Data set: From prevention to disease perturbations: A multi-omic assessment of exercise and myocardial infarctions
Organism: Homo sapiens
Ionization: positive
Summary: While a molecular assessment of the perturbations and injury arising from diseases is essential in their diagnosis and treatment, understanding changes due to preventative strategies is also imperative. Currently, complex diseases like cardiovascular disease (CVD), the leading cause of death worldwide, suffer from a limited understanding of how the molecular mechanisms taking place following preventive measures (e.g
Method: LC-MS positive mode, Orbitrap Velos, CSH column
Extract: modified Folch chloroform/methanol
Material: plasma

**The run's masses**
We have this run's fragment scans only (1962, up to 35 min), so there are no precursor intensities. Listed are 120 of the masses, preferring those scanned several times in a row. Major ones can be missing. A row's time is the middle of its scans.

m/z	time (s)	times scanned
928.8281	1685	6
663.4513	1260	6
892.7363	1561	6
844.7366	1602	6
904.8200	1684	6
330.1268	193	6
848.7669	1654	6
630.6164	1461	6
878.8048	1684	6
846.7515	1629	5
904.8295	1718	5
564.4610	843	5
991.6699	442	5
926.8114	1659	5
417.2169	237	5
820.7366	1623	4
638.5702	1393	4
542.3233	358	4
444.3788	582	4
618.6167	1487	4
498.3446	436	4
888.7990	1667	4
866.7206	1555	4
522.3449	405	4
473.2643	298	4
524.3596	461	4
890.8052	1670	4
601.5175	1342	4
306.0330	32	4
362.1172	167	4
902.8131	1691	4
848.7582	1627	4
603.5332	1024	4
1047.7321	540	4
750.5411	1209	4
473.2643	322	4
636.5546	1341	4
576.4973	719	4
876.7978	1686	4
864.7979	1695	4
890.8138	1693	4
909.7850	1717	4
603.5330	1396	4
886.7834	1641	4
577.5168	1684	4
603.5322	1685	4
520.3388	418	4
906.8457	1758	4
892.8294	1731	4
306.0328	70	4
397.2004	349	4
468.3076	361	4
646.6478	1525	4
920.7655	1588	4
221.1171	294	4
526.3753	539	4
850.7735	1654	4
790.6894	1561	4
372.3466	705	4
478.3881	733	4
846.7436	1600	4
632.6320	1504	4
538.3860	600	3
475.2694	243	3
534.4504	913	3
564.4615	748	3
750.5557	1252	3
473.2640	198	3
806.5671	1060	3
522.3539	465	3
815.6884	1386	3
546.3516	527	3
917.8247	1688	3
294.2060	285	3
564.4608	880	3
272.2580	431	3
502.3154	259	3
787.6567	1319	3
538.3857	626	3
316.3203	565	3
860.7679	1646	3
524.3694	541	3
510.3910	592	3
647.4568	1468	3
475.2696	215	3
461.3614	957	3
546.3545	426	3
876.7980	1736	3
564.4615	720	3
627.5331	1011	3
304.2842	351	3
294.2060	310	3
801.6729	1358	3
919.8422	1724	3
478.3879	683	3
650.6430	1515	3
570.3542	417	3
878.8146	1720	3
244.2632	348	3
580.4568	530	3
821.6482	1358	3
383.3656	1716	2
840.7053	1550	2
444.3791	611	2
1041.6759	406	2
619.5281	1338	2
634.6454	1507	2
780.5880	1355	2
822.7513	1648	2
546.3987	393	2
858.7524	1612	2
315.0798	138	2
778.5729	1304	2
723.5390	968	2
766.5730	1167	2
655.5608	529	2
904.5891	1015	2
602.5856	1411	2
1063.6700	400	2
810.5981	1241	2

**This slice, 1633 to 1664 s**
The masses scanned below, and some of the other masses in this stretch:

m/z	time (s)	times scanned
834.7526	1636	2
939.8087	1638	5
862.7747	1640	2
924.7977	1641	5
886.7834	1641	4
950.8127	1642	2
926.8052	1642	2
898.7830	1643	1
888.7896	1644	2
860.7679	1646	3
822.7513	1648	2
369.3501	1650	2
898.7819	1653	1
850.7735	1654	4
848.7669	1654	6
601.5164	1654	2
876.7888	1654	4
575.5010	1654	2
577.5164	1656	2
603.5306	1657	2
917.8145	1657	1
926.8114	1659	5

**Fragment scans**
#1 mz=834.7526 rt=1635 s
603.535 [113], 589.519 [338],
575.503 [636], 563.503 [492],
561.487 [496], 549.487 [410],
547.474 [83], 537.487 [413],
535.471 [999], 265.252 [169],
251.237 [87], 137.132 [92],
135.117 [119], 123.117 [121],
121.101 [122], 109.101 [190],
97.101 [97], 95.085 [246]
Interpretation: Lipid: TG 49:2 (C52H96O6, [M+NH4]+).
Peak formulas, by exact mass: 603.535: C39H71O4+; 589.519: C38H69O4+; 575.503: C37H67O4+; 563.503: C36H67O4+; 561.487: C36H65O4+; 549.487: C35H65O4+; 547.474: C35H63O4+; 537.487: C34H65O4+; 535.471: C34H63O4+; 265.252: C18H33O+; 251.237: C17H31O+; 137.132: C10H17+; 135.117: C10H15+; 123.117: C9H15+; 121.101: C9H13+; 109.101: C8H13+; 97.101: C7H13+; 95.085: C7H11+

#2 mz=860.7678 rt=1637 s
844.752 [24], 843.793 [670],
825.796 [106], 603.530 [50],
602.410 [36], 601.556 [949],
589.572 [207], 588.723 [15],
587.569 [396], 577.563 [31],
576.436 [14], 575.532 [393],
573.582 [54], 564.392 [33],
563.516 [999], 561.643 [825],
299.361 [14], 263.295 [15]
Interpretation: Ion formula probably C54H102NO6+.

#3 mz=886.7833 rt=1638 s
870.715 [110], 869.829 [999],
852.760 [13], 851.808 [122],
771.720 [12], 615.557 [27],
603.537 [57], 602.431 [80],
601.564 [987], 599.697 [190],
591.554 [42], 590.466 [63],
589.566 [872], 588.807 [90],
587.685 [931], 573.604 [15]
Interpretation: Ion formula probably C56H104NO6+. Some main peaks are unassigned, so the spectrum may be mixed.

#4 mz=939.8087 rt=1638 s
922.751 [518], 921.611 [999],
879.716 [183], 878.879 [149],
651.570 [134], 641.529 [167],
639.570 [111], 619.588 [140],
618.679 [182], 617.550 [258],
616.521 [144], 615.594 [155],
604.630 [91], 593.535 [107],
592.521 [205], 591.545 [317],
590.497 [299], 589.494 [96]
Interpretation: Ion formula probably C59H107N2O6+. This ion alone may not settle the call.

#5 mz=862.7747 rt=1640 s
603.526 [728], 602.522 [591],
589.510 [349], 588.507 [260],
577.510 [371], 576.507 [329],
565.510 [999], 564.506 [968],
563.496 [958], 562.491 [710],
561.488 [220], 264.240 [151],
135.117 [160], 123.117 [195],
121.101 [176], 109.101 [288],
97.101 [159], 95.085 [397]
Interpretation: Ion formula probably C54H102NO6+. The selected precursor is its M+2 isotope peak.

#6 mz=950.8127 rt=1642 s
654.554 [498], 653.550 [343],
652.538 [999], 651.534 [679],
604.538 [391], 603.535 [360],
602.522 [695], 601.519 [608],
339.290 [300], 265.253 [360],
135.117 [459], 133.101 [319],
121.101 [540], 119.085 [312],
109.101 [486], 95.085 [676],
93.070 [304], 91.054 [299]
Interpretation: [M+NH4]+ of TG 58:7, C61H104O6 (rule-based lipid annotation).
Peak formulas, by exact mass: 653.550: C43H73O4+; 651.534: C43H71O4+; 603.535: C39H71O4+; 601.519: C39H69O4+; 339.290: C21H39O3+; 265.253: C18H33O+; 135.117: C10H15+; 133.101: C10H13+; 121.101: C9H13+; 119.085: C9H11+; 109.101: C8H13+; 95.085: C7H11+; 93.070: C7H9+; 91.054: C7H7+

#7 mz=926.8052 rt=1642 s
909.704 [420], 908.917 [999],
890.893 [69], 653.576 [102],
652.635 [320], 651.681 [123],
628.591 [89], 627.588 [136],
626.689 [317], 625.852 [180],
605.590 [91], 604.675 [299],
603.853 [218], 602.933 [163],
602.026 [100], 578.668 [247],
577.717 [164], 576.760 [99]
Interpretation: Ion formula probably C59H106NO6+. The selected precursor is its M+2 isotope peak.

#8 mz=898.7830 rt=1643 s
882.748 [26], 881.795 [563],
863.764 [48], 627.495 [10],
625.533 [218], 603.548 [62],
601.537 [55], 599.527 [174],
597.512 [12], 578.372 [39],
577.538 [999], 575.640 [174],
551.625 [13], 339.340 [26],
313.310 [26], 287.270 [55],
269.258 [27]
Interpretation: Composition C57H104NO6+; not identified further. This scan alone may not settle the call.

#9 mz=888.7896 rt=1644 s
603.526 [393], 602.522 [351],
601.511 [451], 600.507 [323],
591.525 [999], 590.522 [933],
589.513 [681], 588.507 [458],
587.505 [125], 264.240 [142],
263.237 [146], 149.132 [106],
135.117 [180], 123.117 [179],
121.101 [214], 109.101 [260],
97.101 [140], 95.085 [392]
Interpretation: Composition C56H104NO6+; not identified further. The selected precursor is its M+2 isotope peak.

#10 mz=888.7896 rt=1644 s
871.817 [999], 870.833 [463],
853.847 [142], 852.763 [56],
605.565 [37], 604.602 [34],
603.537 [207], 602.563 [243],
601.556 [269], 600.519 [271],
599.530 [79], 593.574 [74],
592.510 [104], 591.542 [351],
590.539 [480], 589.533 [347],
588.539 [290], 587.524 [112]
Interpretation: Composition C56H104NO6+; not identified further. The selected precursor is its M+2 isotope peak.

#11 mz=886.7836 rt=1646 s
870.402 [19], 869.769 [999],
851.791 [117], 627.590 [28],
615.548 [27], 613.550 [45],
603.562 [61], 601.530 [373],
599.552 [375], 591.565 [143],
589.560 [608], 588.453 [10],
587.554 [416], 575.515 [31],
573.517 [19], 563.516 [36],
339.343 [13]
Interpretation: Ion formula probably C56H104NO6+.

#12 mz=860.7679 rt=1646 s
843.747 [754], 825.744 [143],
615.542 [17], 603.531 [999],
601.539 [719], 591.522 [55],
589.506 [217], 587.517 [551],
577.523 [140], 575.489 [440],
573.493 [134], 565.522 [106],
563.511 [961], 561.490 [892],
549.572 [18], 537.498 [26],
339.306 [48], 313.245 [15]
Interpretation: Ion formula probably C54H102NO6+. This scan alone may not settle the call.

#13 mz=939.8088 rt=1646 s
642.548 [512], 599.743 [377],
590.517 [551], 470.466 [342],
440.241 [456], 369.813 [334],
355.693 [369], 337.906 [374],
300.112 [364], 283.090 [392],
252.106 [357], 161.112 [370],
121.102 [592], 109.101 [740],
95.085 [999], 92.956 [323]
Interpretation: Ion formula probably C59H107N2O6+. This ion alone may not settle the call.

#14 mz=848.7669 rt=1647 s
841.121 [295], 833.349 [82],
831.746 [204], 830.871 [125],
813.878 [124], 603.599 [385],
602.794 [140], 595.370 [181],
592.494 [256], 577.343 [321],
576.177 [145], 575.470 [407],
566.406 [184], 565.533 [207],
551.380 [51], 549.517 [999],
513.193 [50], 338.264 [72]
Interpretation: Ion formula probably C53H102NO6+.

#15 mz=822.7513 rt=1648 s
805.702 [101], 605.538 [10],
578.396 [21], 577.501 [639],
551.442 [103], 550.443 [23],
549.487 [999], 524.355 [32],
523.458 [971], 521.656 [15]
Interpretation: Composition C51H100NO6+; not identified further. Class: Glycerolipids.
Peak formulas, by exact mass: 549.487: C35H65O4+

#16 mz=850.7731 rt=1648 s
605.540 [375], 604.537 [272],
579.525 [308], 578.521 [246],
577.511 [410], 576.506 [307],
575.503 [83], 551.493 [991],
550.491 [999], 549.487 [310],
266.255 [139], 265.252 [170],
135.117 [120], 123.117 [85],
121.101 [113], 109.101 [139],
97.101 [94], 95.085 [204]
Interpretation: Ion formula probably C53H102NO6+. The selected precursor is its M+2 isotope peak.

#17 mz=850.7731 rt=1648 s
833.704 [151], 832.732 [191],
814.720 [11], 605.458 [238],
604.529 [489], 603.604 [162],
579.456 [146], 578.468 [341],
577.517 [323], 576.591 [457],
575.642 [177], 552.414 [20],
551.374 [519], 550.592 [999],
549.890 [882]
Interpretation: Ion formula probably C53H102NO6+. The selected precursor is its M+2 isotope peak.

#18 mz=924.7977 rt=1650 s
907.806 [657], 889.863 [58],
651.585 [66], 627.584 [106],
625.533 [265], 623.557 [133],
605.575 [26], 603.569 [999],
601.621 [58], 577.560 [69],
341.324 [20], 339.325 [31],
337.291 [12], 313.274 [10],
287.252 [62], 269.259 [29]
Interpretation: Ion formula probably C59H106NO6+.

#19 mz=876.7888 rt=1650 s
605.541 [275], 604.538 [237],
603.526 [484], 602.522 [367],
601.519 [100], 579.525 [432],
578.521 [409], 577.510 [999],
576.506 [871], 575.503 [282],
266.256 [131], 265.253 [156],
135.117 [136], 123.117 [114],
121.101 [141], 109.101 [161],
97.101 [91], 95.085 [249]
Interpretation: Composition C55H104NO6+; not identified further. The selected precursor is its M+2 isotope peak.

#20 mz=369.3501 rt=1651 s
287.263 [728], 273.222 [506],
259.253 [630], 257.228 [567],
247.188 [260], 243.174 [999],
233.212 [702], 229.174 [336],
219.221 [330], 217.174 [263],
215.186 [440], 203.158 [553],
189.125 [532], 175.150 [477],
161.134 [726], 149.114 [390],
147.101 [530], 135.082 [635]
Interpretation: Composition C27H45+; not identified further. This scan alone may not settle the call. Some main peaks are unassigned, so the spectrum may be mixed.

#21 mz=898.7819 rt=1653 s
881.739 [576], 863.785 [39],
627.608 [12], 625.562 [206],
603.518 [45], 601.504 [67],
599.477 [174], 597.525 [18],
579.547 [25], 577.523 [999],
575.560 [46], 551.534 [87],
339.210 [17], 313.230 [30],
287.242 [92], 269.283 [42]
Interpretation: Composition C57H104NO6+; not identified further. Class: Glycerolipids.
Peak formulas, by exact mass: 577.523: C40H67NO+•; 269.283: C18H37O+

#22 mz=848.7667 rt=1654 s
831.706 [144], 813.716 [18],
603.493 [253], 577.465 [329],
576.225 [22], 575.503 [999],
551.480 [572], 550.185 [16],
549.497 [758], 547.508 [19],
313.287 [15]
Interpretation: Likely formula C53H98O6 ([M+NH4]+, ion C53H102NO6+).

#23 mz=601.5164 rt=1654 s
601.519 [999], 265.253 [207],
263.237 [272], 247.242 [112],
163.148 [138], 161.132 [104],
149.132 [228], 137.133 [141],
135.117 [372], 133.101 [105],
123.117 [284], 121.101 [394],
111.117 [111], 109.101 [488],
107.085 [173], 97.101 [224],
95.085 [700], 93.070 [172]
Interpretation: Likely formula C39H70O5 ([M+H-H2O]+, ion C39H69O4+).
Peak formulas, by exact mass: 601.519: precursor; 265.253: C18H33O+; 263.237: C18H31O+; 247.242: C18H31+; 163.148: C12H19+; 161.132: C12H17+; 149.132: C11H17+; 137.133: C10H17+; 135.117: C10H15+; 133.101: C10H13+; 123.117: C9H15+; 121.101: C9H13+; 111.117: C8H15+; 109.101: C8H13+; 107.085: C8H11+; 97.101: C7H13+; 95.085: C7H11+; 93.070: C7H9+

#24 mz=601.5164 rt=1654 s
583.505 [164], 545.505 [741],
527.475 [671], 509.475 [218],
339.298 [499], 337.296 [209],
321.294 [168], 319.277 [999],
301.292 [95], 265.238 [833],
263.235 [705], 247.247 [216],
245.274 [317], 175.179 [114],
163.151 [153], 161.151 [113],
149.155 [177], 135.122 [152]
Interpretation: Ion formula probably C39H69O4+. Some main peaks are unassigned, so the spectrum may be mixed.

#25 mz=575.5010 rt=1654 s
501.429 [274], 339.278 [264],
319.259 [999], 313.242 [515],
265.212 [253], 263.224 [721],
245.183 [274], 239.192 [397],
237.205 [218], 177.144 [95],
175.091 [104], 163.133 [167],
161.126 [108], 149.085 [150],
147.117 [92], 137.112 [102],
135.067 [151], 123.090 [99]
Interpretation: Ion formula probably C37H67O4+. This scan alone may not settle the call. Some main peaks are unassigned, so the spectrum may be mixed.

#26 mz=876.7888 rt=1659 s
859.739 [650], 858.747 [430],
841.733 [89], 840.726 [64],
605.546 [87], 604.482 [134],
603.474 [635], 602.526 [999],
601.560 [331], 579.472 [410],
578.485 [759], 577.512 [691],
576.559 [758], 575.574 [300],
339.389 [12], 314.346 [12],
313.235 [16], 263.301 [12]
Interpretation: Ion formula probably C55H104NO6+. The selected precursor is its M+2 isotope peak.

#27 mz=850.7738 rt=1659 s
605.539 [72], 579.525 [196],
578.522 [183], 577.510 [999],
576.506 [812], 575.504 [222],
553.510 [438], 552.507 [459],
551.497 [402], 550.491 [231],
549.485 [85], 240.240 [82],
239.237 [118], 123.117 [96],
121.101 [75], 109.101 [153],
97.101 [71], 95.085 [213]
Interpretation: Composition C53H102NO6+; not identified further. The selected precursor is its M+2 isotope peak.

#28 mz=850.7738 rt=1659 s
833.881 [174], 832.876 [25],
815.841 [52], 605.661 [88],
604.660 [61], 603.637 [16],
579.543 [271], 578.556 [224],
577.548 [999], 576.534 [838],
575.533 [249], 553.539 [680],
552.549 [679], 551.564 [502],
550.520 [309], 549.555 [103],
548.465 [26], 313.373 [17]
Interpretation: Ion formula probably C53H102NO6+. The selected precursor is its M+2 isotope peak.

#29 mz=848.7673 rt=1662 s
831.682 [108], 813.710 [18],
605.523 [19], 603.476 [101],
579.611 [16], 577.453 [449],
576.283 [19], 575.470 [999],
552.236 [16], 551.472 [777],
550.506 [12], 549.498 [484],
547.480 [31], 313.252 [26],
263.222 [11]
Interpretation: Ion formula probably C53H102NO6+. Some main peaks are unassigned, so the spectrum may be mixed.

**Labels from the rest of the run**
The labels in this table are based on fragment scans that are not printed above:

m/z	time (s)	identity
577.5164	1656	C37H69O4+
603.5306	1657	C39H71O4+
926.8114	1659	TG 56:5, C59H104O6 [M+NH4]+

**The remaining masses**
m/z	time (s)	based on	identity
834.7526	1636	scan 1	TG 49:2, C52H96O6 [M+NH4]+
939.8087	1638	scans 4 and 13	tentatively C59H107N2O6+
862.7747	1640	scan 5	perhaps an isotope peak of C54H102NO6+
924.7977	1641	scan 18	tentatively C59H106NO6+
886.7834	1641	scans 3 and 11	tentatively C56H104NO6+ (the spectrum may be mixed)
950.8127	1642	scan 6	TG 58:7, C61H104O6 [M+NH4]+
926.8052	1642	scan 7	perhaps an isotope peak of C59H106NO6+
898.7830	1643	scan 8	probably C57H104NO6+
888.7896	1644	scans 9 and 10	perhaps an isotope peak of C56H104NO6+
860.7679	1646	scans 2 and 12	tentatively C54H102NO6+
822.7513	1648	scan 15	C51H100NO6+
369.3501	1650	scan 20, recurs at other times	probably C27H45+ (the spectrum may be mixed) (perhaps background, or a peak's tail)
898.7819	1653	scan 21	C57H104NO6+
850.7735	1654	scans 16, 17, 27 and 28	perhaps an isotope peak of C53H102NO6+
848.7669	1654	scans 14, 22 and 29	probably C53H98O6 [M+NH4]+
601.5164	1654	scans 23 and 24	probably C39H70O5 [M+H-H2O]+
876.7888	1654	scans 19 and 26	perhaps an isotope peak of C55H104NO6+
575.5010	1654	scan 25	tentatively C37H67O4+ (the spectrum may be mixed)
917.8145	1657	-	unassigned